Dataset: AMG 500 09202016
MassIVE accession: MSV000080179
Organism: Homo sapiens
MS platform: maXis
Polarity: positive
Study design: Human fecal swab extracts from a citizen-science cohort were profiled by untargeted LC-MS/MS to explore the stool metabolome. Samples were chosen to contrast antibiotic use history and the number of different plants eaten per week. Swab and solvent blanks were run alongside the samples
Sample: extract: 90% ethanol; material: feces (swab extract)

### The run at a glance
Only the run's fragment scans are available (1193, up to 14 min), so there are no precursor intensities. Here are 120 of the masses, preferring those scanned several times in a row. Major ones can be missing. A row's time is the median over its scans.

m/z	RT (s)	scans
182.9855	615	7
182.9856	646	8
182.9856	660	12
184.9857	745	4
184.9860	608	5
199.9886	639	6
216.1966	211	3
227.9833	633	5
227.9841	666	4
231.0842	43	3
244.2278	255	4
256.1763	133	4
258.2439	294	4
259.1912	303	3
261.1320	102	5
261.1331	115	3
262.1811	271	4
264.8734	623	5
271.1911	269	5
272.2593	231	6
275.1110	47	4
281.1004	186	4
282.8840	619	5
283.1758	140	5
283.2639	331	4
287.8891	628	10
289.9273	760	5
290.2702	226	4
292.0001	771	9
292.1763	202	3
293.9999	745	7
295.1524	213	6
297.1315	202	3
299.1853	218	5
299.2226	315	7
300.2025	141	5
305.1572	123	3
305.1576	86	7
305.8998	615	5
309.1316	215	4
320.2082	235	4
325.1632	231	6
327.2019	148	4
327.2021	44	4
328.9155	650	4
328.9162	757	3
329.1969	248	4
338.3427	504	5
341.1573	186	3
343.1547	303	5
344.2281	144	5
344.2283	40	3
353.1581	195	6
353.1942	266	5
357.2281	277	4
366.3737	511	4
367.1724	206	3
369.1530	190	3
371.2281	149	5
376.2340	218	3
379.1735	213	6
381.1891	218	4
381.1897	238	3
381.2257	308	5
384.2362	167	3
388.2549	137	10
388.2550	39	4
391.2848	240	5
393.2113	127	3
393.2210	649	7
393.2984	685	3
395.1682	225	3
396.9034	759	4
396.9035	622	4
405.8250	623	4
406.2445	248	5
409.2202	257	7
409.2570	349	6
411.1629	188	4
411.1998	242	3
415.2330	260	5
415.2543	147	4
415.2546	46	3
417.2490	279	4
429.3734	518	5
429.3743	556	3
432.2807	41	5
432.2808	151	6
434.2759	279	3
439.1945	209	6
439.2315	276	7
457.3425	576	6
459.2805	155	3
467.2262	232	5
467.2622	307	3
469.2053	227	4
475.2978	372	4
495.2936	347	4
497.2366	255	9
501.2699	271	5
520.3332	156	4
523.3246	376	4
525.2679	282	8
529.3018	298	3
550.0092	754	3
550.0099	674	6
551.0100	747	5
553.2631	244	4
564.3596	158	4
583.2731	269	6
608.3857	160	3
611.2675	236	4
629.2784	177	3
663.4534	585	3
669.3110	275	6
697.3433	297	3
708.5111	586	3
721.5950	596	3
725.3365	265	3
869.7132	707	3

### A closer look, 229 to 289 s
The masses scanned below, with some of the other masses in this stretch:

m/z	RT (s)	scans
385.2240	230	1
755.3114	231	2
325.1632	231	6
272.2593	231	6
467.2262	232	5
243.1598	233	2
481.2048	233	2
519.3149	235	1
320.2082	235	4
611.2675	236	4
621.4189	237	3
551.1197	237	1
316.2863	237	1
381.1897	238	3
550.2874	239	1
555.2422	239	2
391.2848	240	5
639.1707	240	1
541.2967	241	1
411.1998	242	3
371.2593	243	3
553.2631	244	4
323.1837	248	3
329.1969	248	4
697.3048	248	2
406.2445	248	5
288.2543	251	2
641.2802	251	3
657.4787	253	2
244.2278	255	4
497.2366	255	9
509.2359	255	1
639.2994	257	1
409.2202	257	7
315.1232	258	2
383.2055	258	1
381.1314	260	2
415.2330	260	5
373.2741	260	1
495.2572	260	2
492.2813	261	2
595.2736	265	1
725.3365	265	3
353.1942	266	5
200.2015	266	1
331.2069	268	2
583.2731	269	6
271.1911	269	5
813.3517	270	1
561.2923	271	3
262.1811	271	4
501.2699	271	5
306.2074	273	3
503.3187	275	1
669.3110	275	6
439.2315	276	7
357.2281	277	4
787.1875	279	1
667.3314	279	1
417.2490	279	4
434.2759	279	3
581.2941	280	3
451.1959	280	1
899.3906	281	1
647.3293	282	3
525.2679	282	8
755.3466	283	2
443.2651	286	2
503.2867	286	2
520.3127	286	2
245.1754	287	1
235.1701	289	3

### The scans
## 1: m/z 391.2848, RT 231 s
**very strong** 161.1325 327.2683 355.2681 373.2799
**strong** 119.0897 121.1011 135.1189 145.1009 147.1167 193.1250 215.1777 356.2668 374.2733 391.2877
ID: Ion formula C24H39O4+; adduct and structure open.

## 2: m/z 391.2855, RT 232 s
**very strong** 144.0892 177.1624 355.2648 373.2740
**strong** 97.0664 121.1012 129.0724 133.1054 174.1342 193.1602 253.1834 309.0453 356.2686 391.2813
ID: Ion formula C24H39O4+; adduct and structure open. Some main peaks are unassigned, so the spectrum may be mixed.

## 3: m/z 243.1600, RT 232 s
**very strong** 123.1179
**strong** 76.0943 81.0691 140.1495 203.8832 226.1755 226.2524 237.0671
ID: Ion C13H23O4+, likely [M+H]+ of C13H22O4; structure open. This scan alone may not settle the call.
Peaks: 123.1179 = C9H15+ (loss of C4H8O4) | 81.0691 = C6H9+ (loss of C7H14O4)

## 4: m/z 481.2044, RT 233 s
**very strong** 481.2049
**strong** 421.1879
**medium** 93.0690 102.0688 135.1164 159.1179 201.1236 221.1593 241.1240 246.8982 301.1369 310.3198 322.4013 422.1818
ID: Fragments with one fitting formula: 159.1179 C12H15+, 135.1164 C10H15+. Formula: undetermined. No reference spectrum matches.

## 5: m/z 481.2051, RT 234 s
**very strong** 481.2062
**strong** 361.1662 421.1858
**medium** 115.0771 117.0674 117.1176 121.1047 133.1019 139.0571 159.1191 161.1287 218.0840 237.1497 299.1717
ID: Precursor loses C2H4O2 to 421.1858. Fragments with one fitting formula: 133.1019 C10H13+. Formula: undetermined. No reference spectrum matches.

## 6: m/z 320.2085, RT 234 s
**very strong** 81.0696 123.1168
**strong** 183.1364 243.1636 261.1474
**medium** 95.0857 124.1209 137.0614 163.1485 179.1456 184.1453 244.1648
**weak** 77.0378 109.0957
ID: Ion formula probably C15H30NO6+. This scan alone may not settle the call.
Peaks: 163.1485 = C12H19+ | 123.1168 = C9H15+ (loss of C6H15NO6) | 95.0857 = C7H11+ | 81.0696 = C6H9+

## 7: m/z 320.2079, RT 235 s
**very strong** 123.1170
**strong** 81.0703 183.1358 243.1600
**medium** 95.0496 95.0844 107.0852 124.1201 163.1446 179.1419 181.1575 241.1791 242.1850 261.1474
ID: Ion C15H30NO6+, likely [M+NH4]+ of C15H26O6; structure open. This scan alone may not settle the call.
Peaks: 243.1600 = C13H23O4+ (loss of C2H7NO2) | 241.1791 = C14H25O3+ (loss of CH5NO3) | 123.1170 = C9H15+ (loss of C6H15NO6) | 107.0852 = C8H11+ | 95.0496 = C6H7O+ | 81.0703 = C6H9+

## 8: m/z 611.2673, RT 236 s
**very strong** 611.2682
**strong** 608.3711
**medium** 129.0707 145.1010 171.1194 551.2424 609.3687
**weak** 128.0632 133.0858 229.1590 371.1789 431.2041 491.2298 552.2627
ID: Ion formula probably C28H44NaO13+. This scan alone may not settle the call.

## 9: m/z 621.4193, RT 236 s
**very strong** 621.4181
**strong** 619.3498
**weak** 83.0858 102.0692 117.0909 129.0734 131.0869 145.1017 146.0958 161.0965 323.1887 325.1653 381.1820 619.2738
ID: Ion formula probably C30H62NaO11+. Another ion of the same compound would help confirm this.

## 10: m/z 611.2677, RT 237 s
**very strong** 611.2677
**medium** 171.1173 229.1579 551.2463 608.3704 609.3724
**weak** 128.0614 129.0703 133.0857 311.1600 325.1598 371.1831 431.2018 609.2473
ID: Ion formula probably C28H44NaO13+. This scan alone may not settle the call.
Peaks: 611.2677 = C28H44NaO13+ (precursor) | 551.2463 = C26H40NaO11+ (loss of C2H4O2) | 431.2018 = C22H32NaO7+ (loss of C6H12O6) | 371.1831 = C20H28NaO5+ | 325.1598 = C24H21O+ | 171.1173 = C13H15+ | 133.0857 = C6H13O3+ | 129.0703 = C10H9+ | 128.0614 = C10H8+•

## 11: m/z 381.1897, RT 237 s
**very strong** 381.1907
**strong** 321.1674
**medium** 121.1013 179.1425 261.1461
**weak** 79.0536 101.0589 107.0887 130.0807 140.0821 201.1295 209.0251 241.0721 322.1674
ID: Ion formula probably C18H30NaO7+. This scan alone may not settle the call.
Peaks: 381.1907 = C18H30NaO7+ (precursor) | 321.1674 = C16H26NaO5+ (loss of C2H4O2) | 261.1461 = C14H22NaO3+ (loss of C4H8O4) | 241.0721 = C11H13O6+ | 179.1425 = C12H19O+ | 121.1013 = C9H13+ | 101.0589 = C5H9O2+ | 79.0536 = C6H7+

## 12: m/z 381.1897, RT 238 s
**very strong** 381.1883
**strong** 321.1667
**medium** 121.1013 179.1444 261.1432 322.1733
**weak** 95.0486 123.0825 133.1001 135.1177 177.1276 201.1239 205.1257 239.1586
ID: Ion formula probably C18H30NaO7+. This scan alone may not settle the call.
Peaks: 381.1883 = C18H30NaO7+ (precursor) | 321.1667 = C16H26NaO5+ (loss of C2H4O2) | 201.1239 = C12H18NaO+ (loss of C6H12O6) | 179.1444 = C12H19O+ | 177.1276 = C12H17O+ | 135.1177 = C10H15+ | 121.1013 = C9H13+ | 95.0486 = C6H7O+

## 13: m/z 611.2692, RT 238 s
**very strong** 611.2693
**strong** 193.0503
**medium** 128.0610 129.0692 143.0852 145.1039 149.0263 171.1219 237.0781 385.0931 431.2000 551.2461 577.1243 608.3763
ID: Ion formula probably C30H43O13+.

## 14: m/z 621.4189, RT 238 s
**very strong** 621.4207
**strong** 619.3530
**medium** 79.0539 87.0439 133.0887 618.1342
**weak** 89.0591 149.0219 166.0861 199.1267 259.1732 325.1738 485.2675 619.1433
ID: Ion formula probably C30H62NaO11+. Another ion of the same compound would help confirm this.

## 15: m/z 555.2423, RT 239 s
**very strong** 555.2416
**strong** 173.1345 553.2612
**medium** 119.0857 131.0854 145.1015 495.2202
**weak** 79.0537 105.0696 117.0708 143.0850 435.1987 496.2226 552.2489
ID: Precursor loses C2H4O2 to 495.2202. Fragments with one fitting formula: 145.1015 C11H13+, 143.0850 C11H11+, 131.0854 C10H11+, 119.0857 C9H11+, 117.0708 C9H9+, 105.0696 C8H9+, 79.0537 C6H7+. Formula: undetermined. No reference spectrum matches.

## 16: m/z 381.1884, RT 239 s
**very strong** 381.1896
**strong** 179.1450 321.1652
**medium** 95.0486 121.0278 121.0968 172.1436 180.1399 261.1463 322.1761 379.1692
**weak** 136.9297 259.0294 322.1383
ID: Ion formula probably C18H30NaO7+.

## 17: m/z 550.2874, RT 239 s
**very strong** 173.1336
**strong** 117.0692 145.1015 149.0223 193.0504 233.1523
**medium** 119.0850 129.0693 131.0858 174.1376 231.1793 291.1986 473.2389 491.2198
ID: Fragments with one fitting formula: 173.1336 C13H17+, 145.1015 C11H13+, 131.0858 C10H11+, 129.0693 C10H9+, 119.0850 C9H11+. Formula: undetermined. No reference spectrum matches.

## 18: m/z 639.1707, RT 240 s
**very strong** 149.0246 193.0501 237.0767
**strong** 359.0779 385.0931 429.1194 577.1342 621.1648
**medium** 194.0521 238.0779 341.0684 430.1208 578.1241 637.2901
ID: Tentatively O=C(OCCO)c1ccc(C(=O)OCCOC(=O)c2ccc(C(=O)OCCOC(=O)c3ccc(C(=O)OCCO)cc3)cc2)cc1 or a related isomer (C32H30O14, [M+H]+).
Peaks: 621.1648 = C32H29O13+ (loss of H2O) | 577.1342 = C30H25O12+ (loss of C2H6O2) | 429.1194 = C22H21O9+ | 385.0931 = C20H17O8+ | 359.0779 = C18H15O8+ | 237.0767 = C12H13O5+ | 193.0501 = C10H9O4+ | 149.0246 = C8H5O3+
Ranked candidates for C32H30O14 [M+H]+: O=C(OCCO)c1ccc(C(=O)OCCOC(=O)c2ccc(C(=O)OCCOC(=O)c3ccc(C(=O)OCCO)cc3)cc2)cc1: 39% | O=C(OCCO)c1cccc(C(=O)OCCOC(=O)c2ccc(C(=O)OCCOC(=O)c3cccc(C(=O)OCCO)c3)cc2)c1: 4% | none of these: 57%

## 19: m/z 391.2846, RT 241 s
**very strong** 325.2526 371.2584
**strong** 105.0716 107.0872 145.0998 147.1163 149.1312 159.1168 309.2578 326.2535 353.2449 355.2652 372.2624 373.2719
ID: Ion formula C24H39O4+; adduct and structure open.

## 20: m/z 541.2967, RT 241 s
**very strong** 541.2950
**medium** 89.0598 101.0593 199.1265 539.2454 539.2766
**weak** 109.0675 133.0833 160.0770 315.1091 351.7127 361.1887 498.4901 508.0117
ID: Fragments with one fitting formula: 89.0598 C4H9O2+. Formula: undetermined. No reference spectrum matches.

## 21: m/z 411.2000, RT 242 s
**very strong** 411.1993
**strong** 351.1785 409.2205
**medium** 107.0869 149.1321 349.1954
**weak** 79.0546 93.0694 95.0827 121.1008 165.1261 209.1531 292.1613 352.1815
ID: Ion C19H32NaO8+, likely [M+Na]+ of C19H32O8; structure open. Class: Carboxylic acids and derivatives.
Peaks: 411.1993 = C19H32NaO8+ (precursor) | 351.1785 = C17H28NaO6+ (loss of C2H4O2) | 209.1531 = C13H21O2+ | 165.1261 = C9H18NaO+ | 149.1321 = C11H17+ | 121.1008 = C9H13+ | 93.0694 = C7H9+ | 79.0546 = C6H7+

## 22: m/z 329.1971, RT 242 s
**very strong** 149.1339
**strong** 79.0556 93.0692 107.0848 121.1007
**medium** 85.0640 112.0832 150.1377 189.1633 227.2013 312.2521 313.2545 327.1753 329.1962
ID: Ion formula C17H29O6+; adduct and structure open. This scan alone may not settle the call.

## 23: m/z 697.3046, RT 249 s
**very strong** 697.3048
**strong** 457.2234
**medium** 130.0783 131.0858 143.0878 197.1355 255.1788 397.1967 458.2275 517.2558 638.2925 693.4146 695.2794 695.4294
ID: Fragments with one fitting formula: 131.0858 C10H11+. Formula: undetermined. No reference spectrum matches.

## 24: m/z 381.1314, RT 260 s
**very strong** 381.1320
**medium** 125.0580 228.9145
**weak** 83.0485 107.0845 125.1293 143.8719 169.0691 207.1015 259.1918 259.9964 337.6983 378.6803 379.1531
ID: Ion formula probably C20H22NaO6+.

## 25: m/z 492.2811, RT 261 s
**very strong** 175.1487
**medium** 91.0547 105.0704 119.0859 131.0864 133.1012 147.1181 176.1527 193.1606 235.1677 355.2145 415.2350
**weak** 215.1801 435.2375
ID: Ion C23H42NO10+, likely [M+NH4]+ of C23H38O10; structure open. Class: Carboxylic acids and derivatives.
Peaks: 415.2350 = C21H35O8+ (loss of C2H7NO2) | 175.1487 = C13H19+ | 133.1012 = C10H13+ | 131.0864 = C10H11+ | 119.0859 = C9H11+ | 105.0704 = C8H9+ | 91.0547 = C7H7+
Ranked candidates for C23H38O10 [M+NH4]+: (4,6,7,9-tetraacetyloxy-5-propyldecan-2-yl) acetate, CCCC(C(CC(C)OC(C)=O)OC(C)=O)C(OC(C)=O)C(CC(C)OC(C)=O)OC(C)=O: 9% | CCCC(CC(CC(CC(CC(C)OC(C)=O)OC(C)=O)OC(C)=O)OC(C)=O)OC(C)=O (in silico): 5% | none of these: 86%

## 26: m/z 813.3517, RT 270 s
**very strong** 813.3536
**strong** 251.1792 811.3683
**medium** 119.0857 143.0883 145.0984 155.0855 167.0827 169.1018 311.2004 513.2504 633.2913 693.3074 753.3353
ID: Precursor loses C2H4O2 to 753.3353, C6H12O6 to 633.2913. Fragments with one fitting formula: 169.1018 C13H13+, 155.0855 C12H11+, 119.0857 C9H11+. Formula: undetermined. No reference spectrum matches.

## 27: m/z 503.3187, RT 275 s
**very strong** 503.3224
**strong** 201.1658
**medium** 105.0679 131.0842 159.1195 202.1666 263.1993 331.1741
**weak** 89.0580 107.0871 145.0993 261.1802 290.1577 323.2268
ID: Formula: undetermined. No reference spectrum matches.

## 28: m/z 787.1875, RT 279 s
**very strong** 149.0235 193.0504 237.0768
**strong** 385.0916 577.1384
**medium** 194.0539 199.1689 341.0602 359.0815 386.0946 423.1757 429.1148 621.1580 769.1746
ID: Ion C40H35O17+, likely [M+H]+ of C40H34O17; structure open. Class: Carboxylic acids and derivatives.
Peaks: 769.1746 = C40H33O16+ (loss of H2O) | 429.1148 = C29H17O4+ | 423.1757 = C32H23O+ | 385.0916 = C20H17O8+ | 359.0815 = C11H19O13+ | 237.0768 = C12H13O5+ | 193.0504 = C10H9O4+ | 149.0235 = C8H5O3+
Ranked candidates for C40H34O17 [M+H]+: O=C(O)c1ccc(C(=O)OCCOC(=O)c2ccc(C(=O)OCCOC(=O)c3ccc(C(=O)OCCOC(=O)c4ccc(C(=O)OCCO)cc4)cc3)cc2)cc1: 21% | none of these: 79%

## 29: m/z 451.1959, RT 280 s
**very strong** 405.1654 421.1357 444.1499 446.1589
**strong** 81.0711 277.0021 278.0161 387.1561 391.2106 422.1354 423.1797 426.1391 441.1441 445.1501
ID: Formula: undetermined. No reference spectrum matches.

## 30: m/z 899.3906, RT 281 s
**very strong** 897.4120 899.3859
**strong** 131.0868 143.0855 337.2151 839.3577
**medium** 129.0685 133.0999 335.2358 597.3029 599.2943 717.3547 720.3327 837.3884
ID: Fragments with one fitting formula: 143.0855 C11H11+. Formula: undetermined. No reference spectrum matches.

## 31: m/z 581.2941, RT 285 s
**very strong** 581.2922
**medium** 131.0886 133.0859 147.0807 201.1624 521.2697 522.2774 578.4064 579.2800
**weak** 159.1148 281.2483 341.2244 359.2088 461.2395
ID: Formula: undetermined. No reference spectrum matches.

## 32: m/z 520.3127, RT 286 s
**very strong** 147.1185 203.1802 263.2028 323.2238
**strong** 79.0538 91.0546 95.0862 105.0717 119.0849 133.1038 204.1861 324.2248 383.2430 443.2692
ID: Ion C25H46NO10+, likely [M+NH4]+ of C25H42O10; structure open.
Peaks: 383.2430 = C21H35O6+ (loss of C4H11NO4) | 323.2238 = C19H31O4+ (loss of C6H15NO6) | 203.1802 = C15H23+ | 119.0849 = C9H11+ | 95.0862 = C7H11+ | 91.0546 = C7H7+ | 79.0538 = C6H7+

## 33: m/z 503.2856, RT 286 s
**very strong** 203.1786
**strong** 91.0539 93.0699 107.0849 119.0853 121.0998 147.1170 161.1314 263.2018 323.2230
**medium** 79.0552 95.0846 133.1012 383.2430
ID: Elutes with scan 32, and the two masses fit one molecule, C25H42O10, as [M+NH4]+ there and [M+H]+ here. The ion is then C25H43O10+.
Peaks: 383.2430 = C21H35O6+ (loss of C4H8O4) | 323.2230 = C19H31O4+ (loss of C6H12O6) | 263.2018 = C17H27O2+ | 203.1786 = C15H23+ | 147.1170 = C11H15+ | 133.1012 = C10H13+ | 119.0853 = C9H11+ | 107.0849 = C8H11+ | 95.0846 = C7H11+ | 93.0699 = C7H9+ | 91.0539 = C7H7+ | 79.0552 = C6H7+

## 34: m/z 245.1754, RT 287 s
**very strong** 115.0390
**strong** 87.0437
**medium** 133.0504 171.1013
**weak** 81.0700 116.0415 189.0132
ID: Ion C13H25O4+, likely [M+H]+ of C13H24O4; structure open. Class: Fatty Acyls.
Peaks: 171.1013 = C9H15O3+ (loss of C4H10O) | 133.0504 = C5H9O4+ (loss of C8H16) | 115.0390 = C5H7O3+ (loss of C8H18O) | 87.0437 = C4H7O2+ (loss of C9H18O2)
Ranked candidates for C13H24O4 [M+H]+: dibutyl pentanedioate, CCCCOC(=O)CCCC(=O)OCCCC: 11% | bis(2-methylpropyl) pentanedioate, CC(C)COC(=O)CCCC(=O)OCC(C)C: 9% | dibutyl 2-methylbutanedioate, CCCCOC(=O)CC(C)C(=O)OCCCC: 6% | none of these: 74%

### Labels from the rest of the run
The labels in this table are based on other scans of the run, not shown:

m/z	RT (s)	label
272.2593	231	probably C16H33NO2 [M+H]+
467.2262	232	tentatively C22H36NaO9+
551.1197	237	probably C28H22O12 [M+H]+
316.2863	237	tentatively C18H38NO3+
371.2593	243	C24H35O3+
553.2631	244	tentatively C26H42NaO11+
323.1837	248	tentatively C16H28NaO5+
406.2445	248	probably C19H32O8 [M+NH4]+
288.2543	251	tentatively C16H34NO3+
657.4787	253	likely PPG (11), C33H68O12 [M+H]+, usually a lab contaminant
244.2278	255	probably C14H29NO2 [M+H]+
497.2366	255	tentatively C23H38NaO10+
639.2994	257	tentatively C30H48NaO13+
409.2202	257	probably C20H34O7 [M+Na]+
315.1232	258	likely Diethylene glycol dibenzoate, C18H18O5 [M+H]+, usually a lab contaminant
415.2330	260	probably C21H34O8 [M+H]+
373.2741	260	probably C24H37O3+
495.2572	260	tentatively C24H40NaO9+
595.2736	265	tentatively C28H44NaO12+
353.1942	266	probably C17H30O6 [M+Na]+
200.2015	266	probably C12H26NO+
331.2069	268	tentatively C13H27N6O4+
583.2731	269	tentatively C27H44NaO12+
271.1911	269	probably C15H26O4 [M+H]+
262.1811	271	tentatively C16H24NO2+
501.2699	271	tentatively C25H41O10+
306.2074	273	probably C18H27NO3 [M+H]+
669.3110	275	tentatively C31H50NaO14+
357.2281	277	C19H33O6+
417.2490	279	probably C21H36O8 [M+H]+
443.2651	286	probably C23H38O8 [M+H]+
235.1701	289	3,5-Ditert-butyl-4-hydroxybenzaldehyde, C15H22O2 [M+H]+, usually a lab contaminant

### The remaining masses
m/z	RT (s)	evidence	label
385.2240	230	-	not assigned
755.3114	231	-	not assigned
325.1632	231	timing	probably [M+Na]+ of the molecule that gives 320.2082 (C15H26O6)
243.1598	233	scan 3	probably C13H22O4 [M+H]+
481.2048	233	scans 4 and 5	not assigned
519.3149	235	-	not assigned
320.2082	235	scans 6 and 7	probably C15H26O6 [M+NH4]+
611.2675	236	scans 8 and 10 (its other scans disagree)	tentatively C28H44NaO13+
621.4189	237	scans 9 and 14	tentatively C30H62NaO11+
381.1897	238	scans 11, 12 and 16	tentatively C18H30NaO7+
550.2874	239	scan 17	not assigned
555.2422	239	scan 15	not assigned
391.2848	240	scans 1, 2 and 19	probably C24H39O4+
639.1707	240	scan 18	tentatively O=C(OCCO)c1ccc(C(=O)OCCOC(=O)c2ccc(C(=O)OCCOC(=O)c3ccc(C(=O)OCCO)cc3)cc2)cc1 or an isomer, C32H30O14 [M+H]+, usually a lab contaminant
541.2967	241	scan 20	not assigned
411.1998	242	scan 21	probably C19H32O8 [M+Na]+
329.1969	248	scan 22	probably C17H29O6+
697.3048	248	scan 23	not assigned
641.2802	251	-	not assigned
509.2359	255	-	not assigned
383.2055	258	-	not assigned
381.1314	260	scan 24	tentatively C20H22NaO6+
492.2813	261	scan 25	probably C23H38O10 [M+NH4]+
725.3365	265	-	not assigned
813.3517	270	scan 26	not assigned
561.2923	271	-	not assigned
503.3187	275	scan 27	not assigned
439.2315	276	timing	probably [M+Na]+ of the molecule that gives 417.2490 (C21H36O8)
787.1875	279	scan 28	probably C40H34O17 [M+H]+
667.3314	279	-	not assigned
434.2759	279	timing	probably [M+NH4]+ of the molecule that gives 417.2490 (C21H36O8)
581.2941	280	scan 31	not assigned
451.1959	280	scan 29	not assigned
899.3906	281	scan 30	not assigned
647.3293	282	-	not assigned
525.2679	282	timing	probably [M+Na]+ of the molecule that gives 520.3127 (C25H42O10)
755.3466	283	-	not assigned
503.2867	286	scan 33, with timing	probably [M+H]+ of the molecule that gives 520.3127 (C25H42O10)
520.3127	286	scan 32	probably C25H42O10 [M+NH4]+
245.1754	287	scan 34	probably C13H24O4 [M+H]+

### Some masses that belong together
- At 235 s, 2 masses probably come from one molecule, C15H26O6: 320.2082 [M+NH4]+ and 325.1632 [M+Na]+.
- At 279 s, 3 masses probably come from one molecule, C21H36O8: 417.2490 [M+H]+, 439.2315 [M+Na]+ and 434.2759 [M+NH4]+.
- At 286 s, 3 masses probably come from one molecule, C25H42O10: 520.3127 [M+NH4]+, 503.2867 [M+H]+ and 525.2679 [M+Na]+.